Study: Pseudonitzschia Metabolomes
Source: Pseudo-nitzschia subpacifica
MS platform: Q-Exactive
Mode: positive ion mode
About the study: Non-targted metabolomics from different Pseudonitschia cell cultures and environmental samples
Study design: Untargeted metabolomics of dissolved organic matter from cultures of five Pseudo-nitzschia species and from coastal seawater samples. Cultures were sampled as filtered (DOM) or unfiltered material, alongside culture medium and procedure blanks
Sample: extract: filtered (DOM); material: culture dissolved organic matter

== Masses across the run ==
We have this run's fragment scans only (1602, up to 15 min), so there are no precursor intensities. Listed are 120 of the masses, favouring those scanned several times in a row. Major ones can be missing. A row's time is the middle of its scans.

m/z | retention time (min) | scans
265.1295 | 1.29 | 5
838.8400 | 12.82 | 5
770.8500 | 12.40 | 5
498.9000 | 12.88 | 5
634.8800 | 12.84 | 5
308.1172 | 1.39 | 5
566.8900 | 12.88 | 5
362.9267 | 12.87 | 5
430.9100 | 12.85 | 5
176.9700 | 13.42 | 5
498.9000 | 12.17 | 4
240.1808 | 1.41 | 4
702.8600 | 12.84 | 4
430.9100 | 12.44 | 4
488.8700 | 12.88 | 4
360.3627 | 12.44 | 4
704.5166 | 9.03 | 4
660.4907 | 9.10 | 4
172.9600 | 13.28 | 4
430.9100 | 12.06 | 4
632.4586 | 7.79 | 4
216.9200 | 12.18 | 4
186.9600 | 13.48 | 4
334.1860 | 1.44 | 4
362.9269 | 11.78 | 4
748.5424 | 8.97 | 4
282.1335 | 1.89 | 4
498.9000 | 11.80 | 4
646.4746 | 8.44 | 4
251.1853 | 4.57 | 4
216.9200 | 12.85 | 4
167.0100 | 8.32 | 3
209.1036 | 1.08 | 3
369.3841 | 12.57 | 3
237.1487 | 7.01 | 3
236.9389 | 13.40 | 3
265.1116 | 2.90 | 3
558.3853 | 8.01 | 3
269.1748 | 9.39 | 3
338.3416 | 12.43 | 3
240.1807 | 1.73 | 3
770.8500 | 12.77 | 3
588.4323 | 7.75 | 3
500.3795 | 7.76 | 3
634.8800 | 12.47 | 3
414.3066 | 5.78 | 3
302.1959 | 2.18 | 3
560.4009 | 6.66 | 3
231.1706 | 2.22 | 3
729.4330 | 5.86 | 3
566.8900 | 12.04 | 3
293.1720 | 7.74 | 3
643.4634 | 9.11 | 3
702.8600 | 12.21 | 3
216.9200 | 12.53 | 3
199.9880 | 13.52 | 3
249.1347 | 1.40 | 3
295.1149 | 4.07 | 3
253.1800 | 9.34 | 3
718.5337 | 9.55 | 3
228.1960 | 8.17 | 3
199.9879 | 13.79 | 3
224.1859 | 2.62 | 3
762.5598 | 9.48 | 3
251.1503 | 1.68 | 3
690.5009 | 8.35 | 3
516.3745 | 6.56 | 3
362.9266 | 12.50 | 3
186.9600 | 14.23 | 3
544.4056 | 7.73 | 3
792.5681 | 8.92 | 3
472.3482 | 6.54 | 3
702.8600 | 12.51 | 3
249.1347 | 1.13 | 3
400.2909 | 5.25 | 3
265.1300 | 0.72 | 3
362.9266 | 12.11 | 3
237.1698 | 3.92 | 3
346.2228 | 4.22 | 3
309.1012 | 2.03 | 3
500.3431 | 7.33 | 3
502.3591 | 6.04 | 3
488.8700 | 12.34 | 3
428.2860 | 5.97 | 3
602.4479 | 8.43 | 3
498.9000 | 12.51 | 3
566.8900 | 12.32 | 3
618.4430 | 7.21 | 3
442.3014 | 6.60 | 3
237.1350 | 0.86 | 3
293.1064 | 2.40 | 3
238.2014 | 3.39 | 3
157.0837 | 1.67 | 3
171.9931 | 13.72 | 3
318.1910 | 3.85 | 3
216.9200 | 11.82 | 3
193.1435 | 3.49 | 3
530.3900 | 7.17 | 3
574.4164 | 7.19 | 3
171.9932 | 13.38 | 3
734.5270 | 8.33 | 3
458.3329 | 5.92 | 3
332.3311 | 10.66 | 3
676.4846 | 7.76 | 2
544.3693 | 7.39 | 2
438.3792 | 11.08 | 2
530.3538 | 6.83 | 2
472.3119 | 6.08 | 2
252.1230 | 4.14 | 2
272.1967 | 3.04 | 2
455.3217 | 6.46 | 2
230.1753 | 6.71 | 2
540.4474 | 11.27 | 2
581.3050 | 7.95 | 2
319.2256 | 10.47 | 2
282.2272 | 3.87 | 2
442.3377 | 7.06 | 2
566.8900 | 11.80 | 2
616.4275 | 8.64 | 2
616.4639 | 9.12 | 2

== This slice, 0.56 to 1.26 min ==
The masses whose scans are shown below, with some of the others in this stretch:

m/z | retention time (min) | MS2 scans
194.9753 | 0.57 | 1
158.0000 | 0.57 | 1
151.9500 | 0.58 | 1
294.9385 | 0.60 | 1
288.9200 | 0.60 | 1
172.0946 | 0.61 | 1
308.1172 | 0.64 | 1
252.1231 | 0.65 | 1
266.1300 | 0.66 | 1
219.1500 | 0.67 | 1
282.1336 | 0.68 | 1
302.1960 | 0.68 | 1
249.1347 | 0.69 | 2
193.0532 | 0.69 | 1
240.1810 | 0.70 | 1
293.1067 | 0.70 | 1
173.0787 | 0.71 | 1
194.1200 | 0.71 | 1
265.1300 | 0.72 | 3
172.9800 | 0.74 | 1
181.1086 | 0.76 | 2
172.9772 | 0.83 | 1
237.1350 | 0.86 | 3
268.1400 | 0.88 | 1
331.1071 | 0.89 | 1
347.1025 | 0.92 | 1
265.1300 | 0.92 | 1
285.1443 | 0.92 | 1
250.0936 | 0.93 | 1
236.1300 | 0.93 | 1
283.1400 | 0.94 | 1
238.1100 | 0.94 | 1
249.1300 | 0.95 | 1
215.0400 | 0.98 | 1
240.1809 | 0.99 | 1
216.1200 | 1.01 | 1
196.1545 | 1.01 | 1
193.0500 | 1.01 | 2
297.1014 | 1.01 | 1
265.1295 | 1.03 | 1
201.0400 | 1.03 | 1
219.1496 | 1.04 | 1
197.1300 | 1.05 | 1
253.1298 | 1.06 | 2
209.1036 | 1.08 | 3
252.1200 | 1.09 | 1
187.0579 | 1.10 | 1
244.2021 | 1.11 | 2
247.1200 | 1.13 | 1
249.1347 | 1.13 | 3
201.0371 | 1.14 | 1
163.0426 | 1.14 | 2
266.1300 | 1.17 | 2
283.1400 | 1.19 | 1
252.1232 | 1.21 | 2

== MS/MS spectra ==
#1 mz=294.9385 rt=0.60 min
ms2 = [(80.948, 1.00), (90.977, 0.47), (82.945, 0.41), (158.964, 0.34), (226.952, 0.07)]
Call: Reads as salt cluster ion. Estimated probability 0.80.

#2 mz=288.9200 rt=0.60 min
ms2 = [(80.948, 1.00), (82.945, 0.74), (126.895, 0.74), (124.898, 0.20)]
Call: Reads as inorganic or metal-containing ion. Estimated probability 0.80.

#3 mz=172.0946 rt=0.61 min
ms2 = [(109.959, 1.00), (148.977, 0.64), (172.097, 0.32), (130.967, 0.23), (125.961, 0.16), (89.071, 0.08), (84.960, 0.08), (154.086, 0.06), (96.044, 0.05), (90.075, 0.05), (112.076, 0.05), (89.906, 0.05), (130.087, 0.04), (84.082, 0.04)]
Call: Low-mass fragments fit 96.044 C5H6NO+.

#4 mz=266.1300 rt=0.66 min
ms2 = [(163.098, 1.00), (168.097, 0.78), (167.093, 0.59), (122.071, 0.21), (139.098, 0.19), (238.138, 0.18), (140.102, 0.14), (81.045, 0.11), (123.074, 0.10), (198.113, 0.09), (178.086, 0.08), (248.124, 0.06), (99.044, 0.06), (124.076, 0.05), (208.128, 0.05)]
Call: Low-mass fragments fit 124.076 C7H10NO+, 122.071 C6H8N3+, 81.045 C4H5N2+.

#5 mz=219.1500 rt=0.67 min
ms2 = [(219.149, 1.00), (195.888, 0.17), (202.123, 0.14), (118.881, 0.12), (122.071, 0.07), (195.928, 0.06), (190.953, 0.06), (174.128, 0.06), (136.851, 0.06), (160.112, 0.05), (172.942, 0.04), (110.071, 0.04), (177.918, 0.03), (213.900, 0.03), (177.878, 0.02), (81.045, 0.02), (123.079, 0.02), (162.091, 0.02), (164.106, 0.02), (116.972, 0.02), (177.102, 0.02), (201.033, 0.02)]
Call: Ion formula probably C13H19N2O+. The call may need more than this one scan.

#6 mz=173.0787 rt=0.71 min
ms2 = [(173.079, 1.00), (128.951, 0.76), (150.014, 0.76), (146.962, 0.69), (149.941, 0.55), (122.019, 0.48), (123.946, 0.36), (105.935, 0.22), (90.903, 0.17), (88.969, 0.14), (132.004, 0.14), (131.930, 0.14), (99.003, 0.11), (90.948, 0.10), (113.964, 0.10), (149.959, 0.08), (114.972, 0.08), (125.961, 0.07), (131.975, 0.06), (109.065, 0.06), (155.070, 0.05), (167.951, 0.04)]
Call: Ion formula probably C6H14NaO4+. The call may need more than this one scan. Some main peaks are unassigned, so the spectrum may be mixed.

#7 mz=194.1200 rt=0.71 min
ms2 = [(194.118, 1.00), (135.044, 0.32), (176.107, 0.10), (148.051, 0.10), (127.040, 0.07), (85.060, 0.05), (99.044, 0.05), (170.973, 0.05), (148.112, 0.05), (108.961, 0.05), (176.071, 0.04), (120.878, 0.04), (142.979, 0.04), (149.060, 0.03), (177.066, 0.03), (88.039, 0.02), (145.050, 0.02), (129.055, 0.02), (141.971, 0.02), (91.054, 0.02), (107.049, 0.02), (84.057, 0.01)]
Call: Ion C11H16NO2+, likely [M+H]+ of C11H15NO2; structure open. Estimated probability 0.85.
Peak formulas, by exact mass:
  88.039: C3H6NO2+ (loss of C8H10)
  91.054: C7H7+ (loss of C4H9NO2)
  99.044: C5H7O2+ (loss of C6H9N)
  107.049: C7H7O+ (loss of C4H9NO)
  135.044: C8H7O2+ (loss of C3H9N)
  148.112: C10H14N+ (loss of CH2O2)
  149.060: C9H9O2+ (loss of C2H7N)
  176.107: C11H14NO+ (loss of H2O)
  194.118: precursor

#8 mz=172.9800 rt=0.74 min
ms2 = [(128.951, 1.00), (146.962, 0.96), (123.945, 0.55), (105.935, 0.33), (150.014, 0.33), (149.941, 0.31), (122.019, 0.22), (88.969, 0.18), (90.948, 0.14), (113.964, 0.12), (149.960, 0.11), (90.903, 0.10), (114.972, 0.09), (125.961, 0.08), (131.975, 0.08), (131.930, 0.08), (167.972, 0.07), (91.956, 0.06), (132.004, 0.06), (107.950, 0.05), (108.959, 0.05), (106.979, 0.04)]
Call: Reads as inorganic or metal-containing ion. Estimated probability 0.80.

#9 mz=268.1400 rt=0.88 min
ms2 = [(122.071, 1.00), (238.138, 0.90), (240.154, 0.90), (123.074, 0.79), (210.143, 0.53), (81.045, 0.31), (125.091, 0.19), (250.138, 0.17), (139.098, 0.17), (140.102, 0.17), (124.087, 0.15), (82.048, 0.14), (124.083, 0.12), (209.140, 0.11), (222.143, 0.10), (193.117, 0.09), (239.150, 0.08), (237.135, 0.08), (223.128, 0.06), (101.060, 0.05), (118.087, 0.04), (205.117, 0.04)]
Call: Mass differences fit C5H7NO3 to 139.098. Low-mass fragments fit 139.098 C6H11N4+, 124.087 C6H10N3+, 122.071 C6H8N3+, 101.060 C5H9O2+, 81.045 C4H5N2+.

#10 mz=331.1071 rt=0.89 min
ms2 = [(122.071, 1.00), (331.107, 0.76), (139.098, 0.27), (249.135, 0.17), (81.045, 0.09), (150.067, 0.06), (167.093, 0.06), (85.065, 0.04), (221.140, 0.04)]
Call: Ion formula probably C12H19N4O5S+. Estimated probability 0.69.
Candidates for C12H18N4O5S [M+H]+, with the chance of each:
  CC(=C(CCO)S(=O)(=O)O)N(C=O)Cc1cnc(C)nc1N: 0.13
  not listed: 0.87
Peak formulas, by exact mass:
  81.045: C4H5N2+
  85.065: C5H9O+
  122.071: C6H8N3+
  139.098: C6H11N4+ (loss of C6H8O5S)
  150.067: C7H8N3O+ (loss of C5H11NO4S)
  167.093: C7H11N4O+ (loss of C5H8O4S)
  221.140: C11H17N4O+ (loss of CH2O4S)
  249.135: C12H17N4O2+ (loss of H2O3S)
  331.107: precursor

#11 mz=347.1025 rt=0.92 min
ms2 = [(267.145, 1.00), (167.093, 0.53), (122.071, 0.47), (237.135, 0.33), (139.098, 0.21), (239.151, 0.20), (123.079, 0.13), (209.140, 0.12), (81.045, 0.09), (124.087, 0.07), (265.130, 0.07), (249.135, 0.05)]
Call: Mass differences fit SO3 to 267.145. Low-mass fragments fit 167.093 C7H11N4O+, 139.098 C6H11N4+, 124.087 C6H10N3+, 122.071 C6H8N3+, 81.045 C4H5N2+. Ranked ion formulas (unconfirmed): C12H19N4O6S+, score 0.33.

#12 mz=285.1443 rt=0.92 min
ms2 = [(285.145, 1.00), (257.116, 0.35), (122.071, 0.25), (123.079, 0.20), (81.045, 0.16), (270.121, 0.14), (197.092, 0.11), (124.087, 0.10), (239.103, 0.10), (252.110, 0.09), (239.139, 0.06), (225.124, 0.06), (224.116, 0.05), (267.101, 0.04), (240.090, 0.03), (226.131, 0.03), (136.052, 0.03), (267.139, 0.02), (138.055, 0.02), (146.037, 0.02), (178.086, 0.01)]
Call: The ion is C13H21N2O5+. A better scan would help confirm this.

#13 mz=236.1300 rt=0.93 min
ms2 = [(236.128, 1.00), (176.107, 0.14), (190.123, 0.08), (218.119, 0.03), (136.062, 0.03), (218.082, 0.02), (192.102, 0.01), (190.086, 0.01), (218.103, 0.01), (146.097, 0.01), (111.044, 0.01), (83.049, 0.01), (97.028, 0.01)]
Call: Ion C13H18NO3+, likely [M+H]+ of C13H17NO3; structure open. Estimated probability 0.89.
Peak formulas, by exact mass:
  83.049: C5H7O+ (loss of C8H11NO2)
  97.028: C5H5O2+ (loss of C8H13NO)
  111.044: C6H7O2+ (loss of C7H11NO)
  146.097: C10H12N+ (loss of C3H6O3)
  176.107: C11H14NO+ (loss of C2H4O2)
  190.086: C11H12NO2+ (loss of C2H6O)
  190.123: C12H16NO+ (loss of CH2O2)
  192.102: C11H14NO2+ (loss of C2H4O)
  236.128: precursor

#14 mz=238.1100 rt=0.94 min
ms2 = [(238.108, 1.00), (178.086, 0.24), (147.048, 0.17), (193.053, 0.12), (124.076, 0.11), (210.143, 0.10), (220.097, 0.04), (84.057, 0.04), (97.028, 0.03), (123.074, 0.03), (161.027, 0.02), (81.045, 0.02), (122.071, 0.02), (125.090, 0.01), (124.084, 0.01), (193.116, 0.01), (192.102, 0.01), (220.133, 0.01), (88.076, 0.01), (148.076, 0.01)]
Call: Ion C12H16NO4+, likely [M+H]+ of C12H15NO4; structure open. Estimated probability 0.71.
Peak formulas, by exact mass:
  88.076: C4H10NO+ (loss of C8H6O3)
  97.028: C5H5O2+ (loss of C7H11NO2)
  124.076: C7H10NO+ (loss of C5H6O3)
  148.076: C9H10NO+ (loss of C3H6O3)
  178.086: C10H12NO2+ (loss of C2H4O2)
  192.102: C11H14NO2+ (loss of CH2O2)
  220.097: C12H14NO3+ (loss of H2O)
  238.108: precursor

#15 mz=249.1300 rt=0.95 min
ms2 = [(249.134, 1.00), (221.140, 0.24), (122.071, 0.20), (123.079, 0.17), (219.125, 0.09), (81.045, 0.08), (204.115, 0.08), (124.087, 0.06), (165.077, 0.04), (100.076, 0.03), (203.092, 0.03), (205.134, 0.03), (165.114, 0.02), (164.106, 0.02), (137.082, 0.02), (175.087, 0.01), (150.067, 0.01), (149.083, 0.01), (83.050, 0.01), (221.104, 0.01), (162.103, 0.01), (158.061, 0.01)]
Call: Not annotated.

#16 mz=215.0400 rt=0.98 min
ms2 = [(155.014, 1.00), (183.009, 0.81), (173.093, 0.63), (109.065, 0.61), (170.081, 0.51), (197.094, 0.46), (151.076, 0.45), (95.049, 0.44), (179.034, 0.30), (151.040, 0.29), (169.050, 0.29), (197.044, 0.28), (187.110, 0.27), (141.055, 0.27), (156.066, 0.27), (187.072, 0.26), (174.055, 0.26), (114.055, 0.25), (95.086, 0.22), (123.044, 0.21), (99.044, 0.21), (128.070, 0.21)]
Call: Unknown.

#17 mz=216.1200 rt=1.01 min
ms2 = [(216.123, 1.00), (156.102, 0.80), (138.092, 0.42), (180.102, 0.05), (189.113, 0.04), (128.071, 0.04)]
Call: Unassigned.

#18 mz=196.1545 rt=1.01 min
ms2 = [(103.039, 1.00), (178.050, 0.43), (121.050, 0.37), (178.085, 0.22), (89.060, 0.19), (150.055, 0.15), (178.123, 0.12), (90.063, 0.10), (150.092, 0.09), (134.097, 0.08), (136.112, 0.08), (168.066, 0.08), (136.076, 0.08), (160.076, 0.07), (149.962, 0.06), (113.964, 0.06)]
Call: Ion formula probably C8H22NO4+. The call may need more than this one scan.

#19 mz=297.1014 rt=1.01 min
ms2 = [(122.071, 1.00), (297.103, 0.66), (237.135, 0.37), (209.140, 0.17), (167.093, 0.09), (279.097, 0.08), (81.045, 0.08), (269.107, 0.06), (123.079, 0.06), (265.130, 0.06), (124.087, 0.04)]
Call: Ion formula probably C12H17N4O3S+. A better scan would help confirm this. Estimated probability 0.75.
Peak formulas, by exact mass:
  81.045: C4H5N2+
  122.071: C6H8N3+ (loss of C6H9NO3S)
  124.087: C6H10N3+ (loss of C6H7NO3S)
  167.093: C7H11N4O+ (loss of C5H6O2S)
  209.140: C10H17N4O+ (loss of C2O2S)
  237.135: C11H17N4O2+ (loss of COS)
  265.130: C12H17N4O3+ (loss of S)
  269.107: C11H17N4O2S+ (loss of CO)
  297.103: precursor

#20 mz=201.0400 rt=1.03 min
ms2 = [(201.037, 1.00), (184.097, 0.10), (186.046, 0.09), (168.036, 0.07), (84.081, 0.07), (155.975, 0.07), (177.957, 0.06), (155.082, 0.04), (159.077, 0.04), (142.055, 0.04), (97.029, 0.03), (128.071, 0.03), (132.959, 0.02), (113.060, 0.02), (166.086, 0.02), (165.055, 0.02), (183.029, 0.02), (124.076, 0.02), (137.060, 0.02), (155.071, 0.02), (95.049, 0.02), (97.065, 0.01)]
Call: Mass differences fit H2O to 183.029. Low-mass fragments fit 113.060 C6H9O2+, 97.065 C6H9O+, 97.029 C5H5O2+, 95.049 C6H7O+.

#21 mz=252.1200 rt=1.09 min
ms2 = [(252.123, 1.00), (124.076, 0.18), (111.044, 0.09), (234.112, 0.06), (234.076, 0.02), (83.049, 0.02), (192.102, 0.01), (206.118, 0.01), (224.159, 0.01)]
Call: Low-mass fragments fit 124.076 C7H10NO+, 111.044 C6H7O2+, 83.049 C5H7O+.

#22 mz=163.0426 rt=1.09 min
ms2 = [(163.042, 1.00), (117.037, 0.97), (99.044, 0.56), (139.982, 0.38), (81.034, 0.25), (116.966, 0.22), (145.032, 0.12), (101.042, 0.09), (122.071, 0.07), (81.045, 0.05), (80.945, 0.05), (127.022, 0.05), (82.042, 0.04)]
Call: Ion formula probably C6H11O3S+. Estimated probability 0.52.
Candidates for C6H10O3S [M+H]+, with the chance of each:
  C[S+]([O-])CCC=CC(=O)O (in silico): 0.17
  not listed: 0.83
Peak formulas, by exact mass:
  81.034: C5H5O+
  99.044: C5H7O2+ (loss of CH4OS)
  101.042: C5H9S+ (loss of CH2O3)
  117.037: C5H9OS+ (loss of CH2O2)
  127.022: C6H7OS+ (loss of 2 H2O)
  145.032: C6H9O2S+ (loss of H2O)
  163.042: precursor

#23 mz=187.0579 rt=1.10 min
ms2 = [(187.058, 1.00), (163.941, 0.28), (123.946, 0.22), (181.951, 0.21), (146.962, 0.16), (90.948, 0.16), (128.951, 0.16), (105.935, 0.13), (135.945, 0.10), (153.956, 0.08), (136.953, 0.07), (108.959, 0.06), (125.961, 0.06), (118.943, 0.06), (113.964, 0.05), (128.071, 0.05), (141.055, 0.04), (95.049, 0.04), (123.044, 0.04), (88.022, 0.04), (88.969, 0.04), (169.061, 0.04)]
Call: Ion formula probably C6H12NaO5+. The call may need more than this one scan. Some main peaks are unassigned, so the spectrum may be mixed.

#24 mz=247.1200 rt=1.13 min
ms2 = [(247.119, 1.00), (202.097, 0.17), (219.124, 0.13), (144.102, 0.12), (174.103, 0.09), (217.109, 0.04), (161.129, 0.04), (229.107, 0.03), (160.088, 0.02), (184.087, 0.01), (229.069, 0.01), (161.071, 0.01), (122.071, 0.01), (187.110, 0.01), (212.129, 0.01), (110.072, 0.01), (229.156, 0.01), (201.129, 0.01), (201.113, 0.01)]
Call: Ion C12H15N4O2+, likely [M+H]+ of C12H14N4O2; structure open. Estimated probability 0.82.
Peak formulas, by exact mass:
  110.072: C5H8N3+ (loss of C7H7NO2)
  122.071: C6H8N3+ (loss of C6H7NO2)
  160.088: C9H10N3+ (loss of C3H5NO2)
  161.071: C9H9N2O+ (loss of C3H6N2O)
  174.103: C10H12N3+ (loss of C2H3NO2)
  184.087: C11H10N3+ (loss of CH5NO2)
  202.097: C11H12N3O+ (loss of CH3NO)
  217.109: C11H13N4O+ (loss of CH2O)
  219.124: C11H15N4O+ (loss of CO)
  247.119: precursor

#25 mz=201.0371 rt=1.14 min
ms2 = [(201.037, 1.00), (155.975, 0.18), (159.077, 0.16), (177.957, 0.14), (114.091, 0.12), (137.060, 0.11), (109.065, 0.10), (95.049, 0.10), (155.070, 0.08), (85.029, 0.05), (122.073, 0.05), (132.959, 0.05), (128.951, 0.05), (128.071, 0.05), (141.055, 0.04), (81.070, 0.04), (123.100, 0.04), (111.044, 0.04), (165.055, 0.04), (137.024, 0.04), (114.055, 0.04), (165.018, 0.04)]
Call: Ion formula probably C6H10NaO6+. The call may need more than this one scan.

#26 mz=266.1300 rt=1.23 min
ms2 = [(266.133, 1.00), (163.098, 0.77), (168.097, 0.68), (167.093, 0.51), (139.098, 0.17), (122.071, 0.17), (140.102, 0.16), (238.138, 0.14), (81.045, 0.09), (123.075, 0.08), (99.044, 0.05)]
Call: Low-mass fragments fit 122.071 C6H8N3+, 81.045 C4H5N2+.

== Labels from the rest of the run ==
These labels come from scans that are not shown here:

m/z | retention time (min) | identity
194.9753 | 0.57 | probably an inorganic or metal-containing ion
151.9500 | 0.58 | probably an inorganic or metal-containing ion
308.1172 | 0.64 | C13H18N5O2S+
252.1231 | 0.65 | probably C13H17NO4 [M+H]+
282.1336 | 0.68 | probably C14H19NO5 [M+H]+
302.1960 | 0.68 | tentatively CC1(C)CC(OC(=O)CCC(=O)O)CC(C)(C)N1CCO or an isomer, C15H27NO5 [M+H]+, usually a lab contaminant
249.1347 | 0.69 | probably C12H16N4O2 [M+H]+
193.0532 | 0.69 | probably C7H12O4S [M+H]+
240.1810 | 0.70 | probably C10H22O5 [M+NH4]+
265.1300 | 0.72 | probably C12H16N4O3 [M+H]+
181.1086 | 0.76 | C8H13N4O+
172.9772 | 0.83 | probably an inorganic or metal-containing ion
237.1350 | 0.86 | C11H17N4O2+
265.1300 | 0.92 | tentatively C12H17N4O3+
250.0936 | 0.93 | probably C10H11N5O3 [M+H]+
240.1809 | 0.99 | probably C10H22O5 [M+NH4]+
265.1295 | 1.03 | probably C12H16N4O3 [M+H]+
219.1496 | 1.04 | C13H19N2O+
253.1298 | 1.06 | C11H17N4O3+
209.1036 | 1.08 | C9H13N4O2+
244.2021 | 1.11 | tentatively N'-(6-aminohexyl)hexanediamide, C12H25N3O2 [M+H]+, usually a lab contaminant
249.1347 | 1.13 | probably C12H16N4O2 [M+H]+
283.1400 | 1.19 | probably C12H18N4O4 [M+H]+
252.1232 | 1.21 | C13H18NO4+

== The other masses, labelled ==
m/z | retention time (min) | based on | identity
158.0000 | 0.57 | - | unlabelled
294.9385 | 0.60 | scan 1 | probably a salt cluster ion
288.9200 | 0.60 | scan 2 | probably an inorganic or metal-containing ion
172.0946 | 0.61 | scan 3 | unlabelled
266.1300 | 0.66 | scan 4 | unlabelled
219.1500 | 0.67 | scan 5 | tentatively C13H19N2O+
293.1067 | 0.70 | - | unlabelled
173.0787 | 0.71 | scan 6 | tentatively C6H14NaO4+ (the spectrum may be mixed)
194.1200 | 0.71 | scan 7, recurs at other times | probably C11H15NO2 [M+H]+ (perhaps background, or a peak's tail)
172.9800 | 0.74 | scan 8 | probably an inorganic or metal-containing ion
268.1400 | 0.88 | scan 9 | unlabelled
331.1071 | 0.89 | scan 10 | tentatively C12H19N4O5S+
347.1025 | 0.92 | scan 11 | unlabelled
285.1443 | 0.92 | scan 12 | probably C13H21N2O5+
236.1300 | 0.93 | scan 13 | probably C13H17NO3 [M+H]+
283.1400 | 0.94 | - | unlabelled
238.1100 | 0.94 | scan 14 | probably C12H15NO4 [M+H]+
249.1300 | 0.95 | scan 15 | unlabelled
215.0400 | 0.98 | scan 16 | unlabelled
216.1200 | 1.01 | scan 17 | unlabelled
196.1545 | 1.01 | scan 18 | tentatively C8H22NO4+
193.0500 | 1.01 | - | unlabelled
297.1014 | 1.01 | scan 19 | tentatively C12H17N4O3S+
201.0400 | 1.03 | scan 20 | unlabelled
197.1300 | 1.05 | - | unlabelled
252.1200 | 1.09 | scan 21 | unlabelled
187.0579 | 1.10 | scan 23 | tentatively C6H12NaO5+ (the spectrum may be mixed)
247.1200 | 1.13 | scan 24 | probably C12H14N4O2 [M+H]+
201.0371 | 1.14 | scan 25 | tentatively C6H10NaO6+
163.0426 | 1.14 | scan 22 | tentatively C6H11O3S+
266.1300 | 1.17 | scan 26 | unlabelled